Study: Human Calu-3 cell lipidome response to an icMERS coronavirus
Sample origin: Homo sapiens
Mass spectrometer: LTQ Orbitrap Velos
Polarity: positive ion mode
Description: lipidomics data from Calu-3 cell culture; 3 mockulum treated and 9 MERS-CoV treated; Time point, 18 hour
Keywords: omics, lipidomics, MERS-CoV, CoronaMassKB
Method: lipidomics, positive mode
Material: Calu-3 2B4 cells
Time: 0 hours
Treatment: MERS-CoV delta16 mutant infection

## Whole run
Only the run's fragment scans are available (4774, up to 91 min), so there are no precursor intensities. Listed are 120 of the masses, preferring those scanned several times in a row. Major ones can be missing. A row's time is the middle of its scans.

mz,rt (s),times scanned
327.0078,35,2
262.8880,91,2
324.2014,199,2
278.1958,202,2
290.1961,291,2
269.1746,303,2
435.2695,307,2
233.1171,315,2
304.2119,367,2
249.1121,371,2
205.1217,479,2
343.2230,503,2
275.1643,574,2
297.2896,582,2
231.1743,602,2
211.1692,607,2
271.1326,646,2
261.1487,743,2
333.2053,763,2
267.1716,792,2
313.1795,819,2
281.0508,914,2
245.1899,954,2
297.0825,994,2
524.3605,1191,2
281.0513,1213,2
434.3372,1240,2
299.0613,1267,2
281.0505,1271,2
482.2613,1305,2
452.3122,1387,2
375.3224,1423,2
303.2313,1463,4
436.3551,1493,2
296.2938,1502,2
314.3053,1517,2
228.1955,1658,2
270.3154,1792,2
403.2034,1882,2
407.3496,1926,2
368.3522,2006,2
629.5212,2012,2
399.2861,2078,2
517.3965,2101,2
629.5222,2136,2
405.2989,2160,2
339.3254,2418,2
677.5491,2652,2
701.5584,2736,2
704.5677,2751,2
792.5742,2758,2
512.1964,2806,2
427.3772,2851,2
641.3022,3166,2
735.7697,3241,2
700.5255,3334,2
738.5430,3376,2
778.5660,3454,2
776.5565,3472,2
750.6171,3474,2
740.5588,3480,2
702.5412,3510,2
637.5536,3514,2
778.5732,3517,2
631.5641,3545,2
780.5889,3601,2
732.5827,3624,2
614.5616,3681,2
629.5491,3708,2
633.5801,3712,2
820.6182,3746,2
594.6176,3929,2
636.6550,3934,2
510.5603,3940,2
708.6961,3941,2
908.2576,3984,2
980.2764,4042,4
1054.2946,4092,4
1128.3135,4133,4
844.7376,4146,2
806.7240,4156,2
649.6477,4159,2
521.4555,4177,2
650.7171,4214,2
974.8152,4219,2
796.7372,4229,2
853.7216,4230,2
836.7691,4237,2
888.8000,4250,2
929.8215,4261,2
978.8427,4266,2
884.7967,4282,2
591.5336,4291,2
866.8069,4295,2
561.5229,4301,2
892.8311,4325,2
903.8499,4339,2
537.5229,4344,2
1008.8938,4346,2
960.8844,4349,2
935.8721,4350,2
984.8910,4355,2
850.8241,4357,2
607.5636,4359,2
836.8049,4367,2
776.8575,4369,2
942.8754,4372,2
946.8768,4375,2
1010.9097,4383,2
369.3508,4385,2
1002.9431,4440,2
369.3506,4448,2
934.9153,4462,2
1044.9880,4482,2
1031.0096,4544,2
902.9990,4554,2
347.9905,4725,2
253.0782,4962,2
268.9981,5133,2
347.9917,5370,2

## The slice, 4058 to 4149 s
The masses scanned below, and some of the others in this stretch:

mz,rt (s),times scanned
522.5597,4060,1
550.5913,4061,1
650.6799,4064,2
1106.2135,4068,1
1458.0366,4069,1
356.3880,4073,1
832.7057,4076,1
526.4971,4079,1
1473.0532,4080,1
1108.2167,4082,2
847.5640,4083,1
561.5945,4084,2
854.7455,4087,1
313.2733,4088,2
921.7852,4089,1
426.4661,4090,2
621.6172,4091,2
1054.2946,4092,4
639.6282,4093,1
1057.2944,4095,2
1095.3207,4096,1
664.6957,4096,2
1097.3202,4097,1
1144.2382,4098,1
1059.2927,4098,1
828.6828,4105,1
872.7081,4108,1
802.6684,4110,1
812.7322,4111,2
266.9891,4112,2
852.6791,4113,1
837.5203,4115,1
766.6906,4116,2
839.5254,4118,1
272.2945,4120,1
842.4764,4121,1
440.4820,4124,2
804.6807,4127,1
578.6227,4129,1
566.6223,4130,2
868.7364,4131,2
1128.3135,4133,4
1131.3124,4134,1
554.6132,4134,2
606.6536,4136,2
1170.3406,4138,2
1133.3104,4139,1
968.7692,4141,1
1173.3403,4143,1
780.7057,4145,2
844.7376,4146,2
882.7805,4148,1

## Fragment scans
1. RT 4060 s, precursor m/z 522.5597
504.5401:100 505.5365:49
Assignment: Ion formula probably C35H72NO+. A better scan would help confirm this.

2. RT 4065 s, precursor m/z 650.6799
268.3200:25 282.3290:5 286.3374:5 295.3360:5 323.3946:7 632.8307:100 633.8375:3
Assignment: Composition C43H88NO2+; not identified further. A better scan would help confirm this. Some main peaks are unassigned, so the spectrum may be mixed.

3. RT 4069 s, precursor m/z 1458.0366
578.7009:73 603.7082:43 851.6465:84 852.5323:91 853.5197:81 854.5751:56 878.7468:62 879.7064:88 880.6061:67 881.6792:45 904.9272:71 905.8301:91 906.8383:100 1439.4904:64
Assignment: Ion formula probably C81H151O17P2+. This ion alone may not settle the call. Some main peaks are unassigned, so the spectrum may be mixed.

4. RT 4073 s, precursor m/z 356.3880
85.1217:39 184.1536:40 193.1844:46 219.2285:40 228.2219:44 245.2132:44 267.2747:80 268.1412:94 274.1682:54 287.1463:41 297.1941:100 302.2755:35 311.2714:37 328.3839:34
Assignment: Ion formula probably C23H50NO+. A better scan would help confirm this. Some main peaks are unassigned, so the spectrum may be mixed.

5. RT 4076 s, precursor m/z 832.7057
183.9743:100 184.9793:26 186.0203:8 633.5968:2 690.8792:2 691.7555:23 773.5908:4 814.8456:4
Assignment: Ion formula probably C48H97NO7P+. What was isolated is the M+2 isotope of that ion.

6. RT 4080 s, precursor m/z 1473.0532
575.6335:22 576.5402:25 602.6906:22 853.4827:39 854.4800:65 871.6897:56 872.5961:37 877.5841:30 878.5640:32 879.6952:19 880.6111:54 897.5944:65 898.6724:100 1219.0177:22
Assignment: Ion formula probably C81H152NO17P2+. A better scan would help confirm this. Some main peaks are unassigned, so the spectrum may be mixed.

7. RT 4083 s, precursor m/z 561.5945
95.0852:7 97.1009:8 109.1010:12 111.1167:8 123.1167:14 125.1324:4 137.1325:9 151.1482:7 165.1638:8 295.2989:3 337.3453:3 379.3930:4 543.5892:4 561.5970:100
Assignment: Ion formula probably C39H77O+.
Peak formulas, by exact mass:
95.0852 C7H11+
97.1009 C7H13+
109.1010 C8H13+
111.1167 C8H15+
123.1167 C9H15+
125.1324 C9H17+
137.1325 C10H17+
151.1482 C11H19+
165.1638 C12H21+
295.2989 C20H39O+
337.3453 C23H45O+
379.3930 C26H51O+ (loss of C13H26)
561.5970 precursor
Ranked candidates for C39H76O [M+H]+:
nonatriacont-30-en-2-one, CCCCCCCCC=CCCCCCCCCCCCCCCCCCCCCCCCCCCCC(C)=O, p=19%
other, p=81%

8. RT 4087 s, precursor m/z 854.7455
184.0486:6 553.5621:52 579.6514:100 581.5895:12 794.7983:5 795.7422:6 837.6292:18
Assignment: Composition C51H100NO8+; not identified further. A better scan would help confirm this.

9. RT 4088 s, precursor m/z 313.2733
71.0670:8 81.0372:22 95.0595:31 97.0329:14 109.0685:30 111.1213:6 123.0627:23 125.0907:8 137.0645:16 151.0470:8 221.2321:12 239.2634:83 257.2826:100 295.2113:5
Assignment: Ion formula probably C19H37O3+. Some main peaks are unassigned, so the spectrum may be mixed.

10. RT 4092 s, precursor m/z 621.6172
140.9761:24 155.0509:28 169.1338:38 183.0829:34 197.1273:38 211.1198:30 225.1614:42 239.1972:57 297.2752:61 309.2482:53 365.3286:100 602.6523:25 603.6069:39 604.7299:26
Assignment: Neutral losses: H2O to 603.6069. Fragments with one fitting formula: 169.1338 C9H17N2O+.

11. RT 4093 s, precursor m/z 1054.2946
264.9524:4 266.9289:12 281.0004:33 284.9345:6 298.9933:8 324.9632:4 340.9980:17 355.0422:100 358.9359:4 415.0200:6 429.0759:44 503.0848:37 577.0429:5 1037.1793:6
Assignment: Reads as siloxane background ion. A better scan would help confirm this.

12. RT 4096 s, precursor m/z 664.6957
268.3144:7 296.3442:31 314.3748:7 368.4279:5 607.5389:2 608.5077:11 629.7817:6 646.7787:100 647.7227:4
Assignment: Composition C44H90NO2+; not identified further. A better scan would help confirm this. Some main peaks are unassigned, so the spectrum may be mixed.

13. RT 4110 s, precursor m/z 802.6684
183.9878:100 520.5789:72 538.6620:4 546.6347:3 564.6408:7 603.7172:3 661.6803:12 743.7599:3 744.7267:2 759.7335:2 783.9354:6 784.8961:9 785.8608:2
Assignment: Ion formula probably C46H93NO7P+. A better scan would help confirm this.

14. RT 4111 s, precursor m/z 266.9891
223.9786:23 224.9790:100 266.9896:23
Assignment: Reads as inorganic or metal-containing ion.

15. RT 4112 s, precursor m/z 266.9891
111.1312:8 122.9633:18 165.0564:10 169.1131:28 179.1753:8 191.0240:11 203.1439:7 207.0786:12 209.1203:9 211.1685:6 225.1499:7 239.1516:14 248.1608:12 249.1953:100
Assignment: Reads as inorganic or metal-containing ion. A better scan would help confirm this.

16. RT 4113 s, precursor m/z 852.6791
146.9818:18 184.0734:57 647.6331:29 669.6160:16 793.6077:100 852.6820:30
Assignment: Ion C48H96NNaO7P+, likely [M+Na]+ of C48H96NO7P; structure open. Likely class: Glycerophospholipids.
Peak formulas, by exact mass:
146.9818 C2H5NaO4P+
793.6077 C45H87NaO7P+ (loss of C3H9N)
852.6820 precursor

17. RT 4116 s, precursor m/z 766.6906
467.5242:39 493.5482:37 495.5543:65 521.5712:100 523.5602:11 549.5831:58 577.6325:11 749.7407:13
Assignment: Composition C47H92NO6+; not identified further. A better scan would help confirm this.

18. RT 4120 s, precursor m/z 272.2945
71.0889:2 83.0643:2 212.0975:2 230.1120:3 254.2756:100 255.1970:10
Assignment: Ion formula probably C17H38NO+. A better scan would help confirm this. Some main peaks are unassigned, so the spectrum may be mixed.

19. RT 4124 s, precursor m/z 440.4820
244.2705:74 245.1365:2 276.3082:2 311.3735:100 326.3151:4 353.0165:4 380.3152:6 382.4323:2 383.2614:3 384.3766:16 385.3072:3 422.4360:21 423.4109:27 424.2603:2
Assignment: Composition C29H62NO+; not identified further. A better scan would help confirm this. Some main peaks are unassigned, so the spectrum may be mixed.

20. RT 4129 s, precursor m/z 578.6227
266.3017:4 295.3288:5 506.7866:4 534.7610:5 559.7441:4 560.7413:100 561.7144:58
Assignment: Composition C39H80NO+; not identified further. A better scan would help confirm this.

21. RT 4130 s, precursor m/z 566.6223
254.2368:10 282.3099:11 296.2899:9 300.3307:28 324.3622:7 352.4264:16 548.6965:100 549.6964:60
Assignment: Composition C38H80NO+; not identified further. A better scan would help confirm this.

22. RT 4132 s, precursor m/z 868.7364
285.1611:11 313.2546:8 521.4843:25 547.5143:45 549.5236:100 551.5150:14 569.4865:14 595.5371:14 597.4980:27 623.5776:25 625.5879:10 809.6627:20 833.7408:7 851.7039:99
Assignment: Ion formula probably C55H98NO6+.

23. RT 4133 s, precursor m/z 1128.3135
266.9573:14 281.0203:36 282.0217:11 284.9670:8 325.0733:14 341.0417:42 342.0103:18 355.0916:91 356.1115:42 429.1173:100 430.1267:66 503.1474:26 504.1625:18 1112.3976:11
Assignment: Reads as siloxane background ion. A better scan would help confirm this.

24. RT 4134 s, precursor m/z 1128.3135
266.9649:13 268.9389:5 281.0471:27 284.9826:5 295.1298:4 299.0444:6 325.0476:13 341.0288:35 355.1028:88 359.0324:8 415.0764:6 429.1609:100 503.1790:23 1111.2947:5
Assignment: Reads as siloxane background ion. A better scan would help confirm this.

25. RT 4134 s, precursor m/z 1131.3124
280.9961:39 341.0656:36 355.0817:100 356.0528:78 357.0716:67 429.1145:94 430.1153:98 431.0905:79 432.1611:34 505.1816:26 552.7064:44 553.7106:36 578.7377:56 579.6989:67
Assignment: Reads as siloxane background ion. A better scan would help confirm this.

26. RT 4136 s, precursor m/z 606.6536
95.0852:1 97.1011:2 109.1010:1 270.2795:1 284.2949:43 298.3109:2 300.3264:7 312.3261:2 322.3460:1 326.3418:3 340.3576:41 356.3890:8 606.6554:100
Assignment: Ion formula probably C41H84NO+.
Peak formulas, by exact mass:
284.2949 C18H38NO+
298.3109 C19H40NO+
300.3264 C19H42NO+
312.3261 C20H42NO+
326.3418 C21H44NO+
340.3576 C22H46NO+
356.3890 C23H50NO+
606.6554 precursor
Ranked candidates for C41H83NO [M+H]+:
CCCCCCCCCCCCCCCCCCCCCC(=O)NCCCCCCCCCCCCCCCCCCC (in silico), p=7%
CCCCCCCCCCCCCCCCCCCCCCCNC(=O)CCCCCCCCCCCCCCCCC (in silico), p=5%
other, p=88%

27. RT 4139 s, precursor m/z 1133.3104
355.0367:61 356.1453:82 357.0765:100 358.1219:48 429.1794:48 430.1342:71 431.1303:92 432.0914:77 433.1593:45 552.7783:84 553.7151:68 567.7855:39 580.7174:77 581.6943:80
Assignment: Reads as siloxane background ion. A better scan would help confirm this.

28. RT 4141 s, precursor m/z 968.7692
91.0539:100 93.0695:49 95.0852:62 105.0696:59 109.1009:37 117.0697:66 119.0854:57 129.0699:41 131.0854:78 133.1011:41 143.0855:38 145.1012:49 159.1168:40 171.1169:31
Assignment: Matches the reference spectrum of TG 60:12: C63H98O6, ion [M+NH4]+. Sum composition; the individual chains are not resolved. Belongs to triacylglycerol.
Peak formulas, by exact mass:
91.0539 C7H7+
93.0695 C7H9+
95.0852 C7H11+
105.0696 C8H9+
109.1009 C8H13+
117.0697 C9H9+
119.0854 C9H11+
129.0699 C10H9+
131.0854 C10H11+
133.1011 C10H13+
143.0855 C11H11+
145.1012 C11H13+
159.1168 C12H15+
171.1169 C13H15+

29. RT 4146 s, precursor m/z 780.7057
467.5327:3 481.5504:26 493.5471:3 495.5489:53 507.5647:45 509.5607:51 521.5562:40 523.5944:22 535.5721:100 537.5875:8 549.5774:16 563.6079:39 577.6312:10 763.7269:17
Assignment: Composition C48H94NO6+; not identified further. A better scan would help confirm this.

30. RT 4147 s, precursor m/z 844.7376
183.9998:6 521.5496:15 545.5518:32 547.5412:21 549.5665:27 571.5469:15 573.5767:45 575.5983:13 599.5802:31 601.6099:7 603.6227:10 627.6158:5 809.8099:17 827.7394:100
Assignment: Ion formula probably C53H98NO6+. A better scan would help confirm this.

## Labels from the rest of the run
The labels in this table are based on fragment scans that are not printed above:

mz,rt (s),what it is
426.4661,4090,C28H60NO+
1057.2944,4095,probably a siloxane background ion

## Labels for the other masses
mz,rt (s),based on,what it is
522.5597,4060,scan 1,tentatively C35H72NO+
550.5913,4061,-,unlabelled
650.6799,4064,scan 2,probably C43H88NO2+ (the spectrum may be mixed)
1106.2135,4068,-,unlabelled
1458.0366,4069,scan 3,tentatively C81H151O17P2+ (the spectrum may be mixed)
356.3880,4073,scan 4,tentatively C23H50NO+ (the spectrum may be mixed)
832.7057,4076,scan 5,perhaps an isotope peak of C48H97NO7P+
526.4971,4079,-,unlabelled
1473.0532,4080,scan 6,tentatively C81H152NO17P2+ (the spectrum may be mixed)
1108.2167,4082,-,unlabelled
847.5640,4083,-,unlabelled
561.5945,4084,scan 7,tentatively C39H77O+
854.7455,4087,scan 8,probably C51H100NO8+
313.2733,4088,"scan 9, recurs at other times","tentatively C19H37O3+ (the spectrum may be mixed) (perhaps background, or a peak's tail)"
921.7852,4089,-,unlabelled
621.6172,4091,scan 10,unlabelled
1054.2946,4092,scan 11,probably a siloxane background ion
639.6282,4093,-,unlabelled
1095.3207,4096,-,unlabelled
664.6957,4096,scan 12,probably C44H90NO2+ (the spectrum may be mixed)
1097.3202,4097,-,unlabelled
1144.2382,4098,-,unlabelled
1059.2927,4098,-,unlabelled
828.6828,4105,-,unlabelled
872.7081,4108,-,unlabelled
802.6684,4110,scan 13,tentatively C46H93NO7P+
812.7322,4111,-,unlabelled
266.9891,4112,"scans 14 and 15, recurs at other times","probably an inorganic or metal-containing ion (perhaps background, or a peak's tail)"
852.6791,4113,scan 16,probably C48H96NO7P [M+Na]+
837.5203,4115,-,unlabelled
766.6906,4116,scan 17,probably C47H92NO6+
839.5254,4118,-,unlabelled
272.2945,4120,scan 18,tentatively C17H38NO+ (the spectrum may be mixed)
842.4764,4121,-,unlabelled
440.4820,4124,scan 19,probably C29H62NO+ (the spectrum may be mixed)
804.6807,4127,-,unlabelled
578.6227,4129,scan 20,probably C39H80NO+
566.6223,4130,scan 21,probably C38H80NO+
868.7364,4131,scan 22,tentatively C55H98NO6+
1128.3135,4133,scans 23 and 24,probably a siloxane background ion
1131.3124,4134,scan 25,probably a siloxane background ion
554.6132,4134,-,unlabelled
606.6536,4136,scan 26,tentatively C41H84NO+
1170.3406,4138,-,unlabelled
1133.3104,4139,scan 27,probably a siloxane background ion
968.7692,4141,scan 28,"putatively TG 60:12, C63H98O6 [M+NH4]+"
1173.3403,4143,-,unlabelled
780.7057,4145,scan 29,probably C48H94NO6+
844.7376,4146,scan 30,tentatively C53H98NO6+
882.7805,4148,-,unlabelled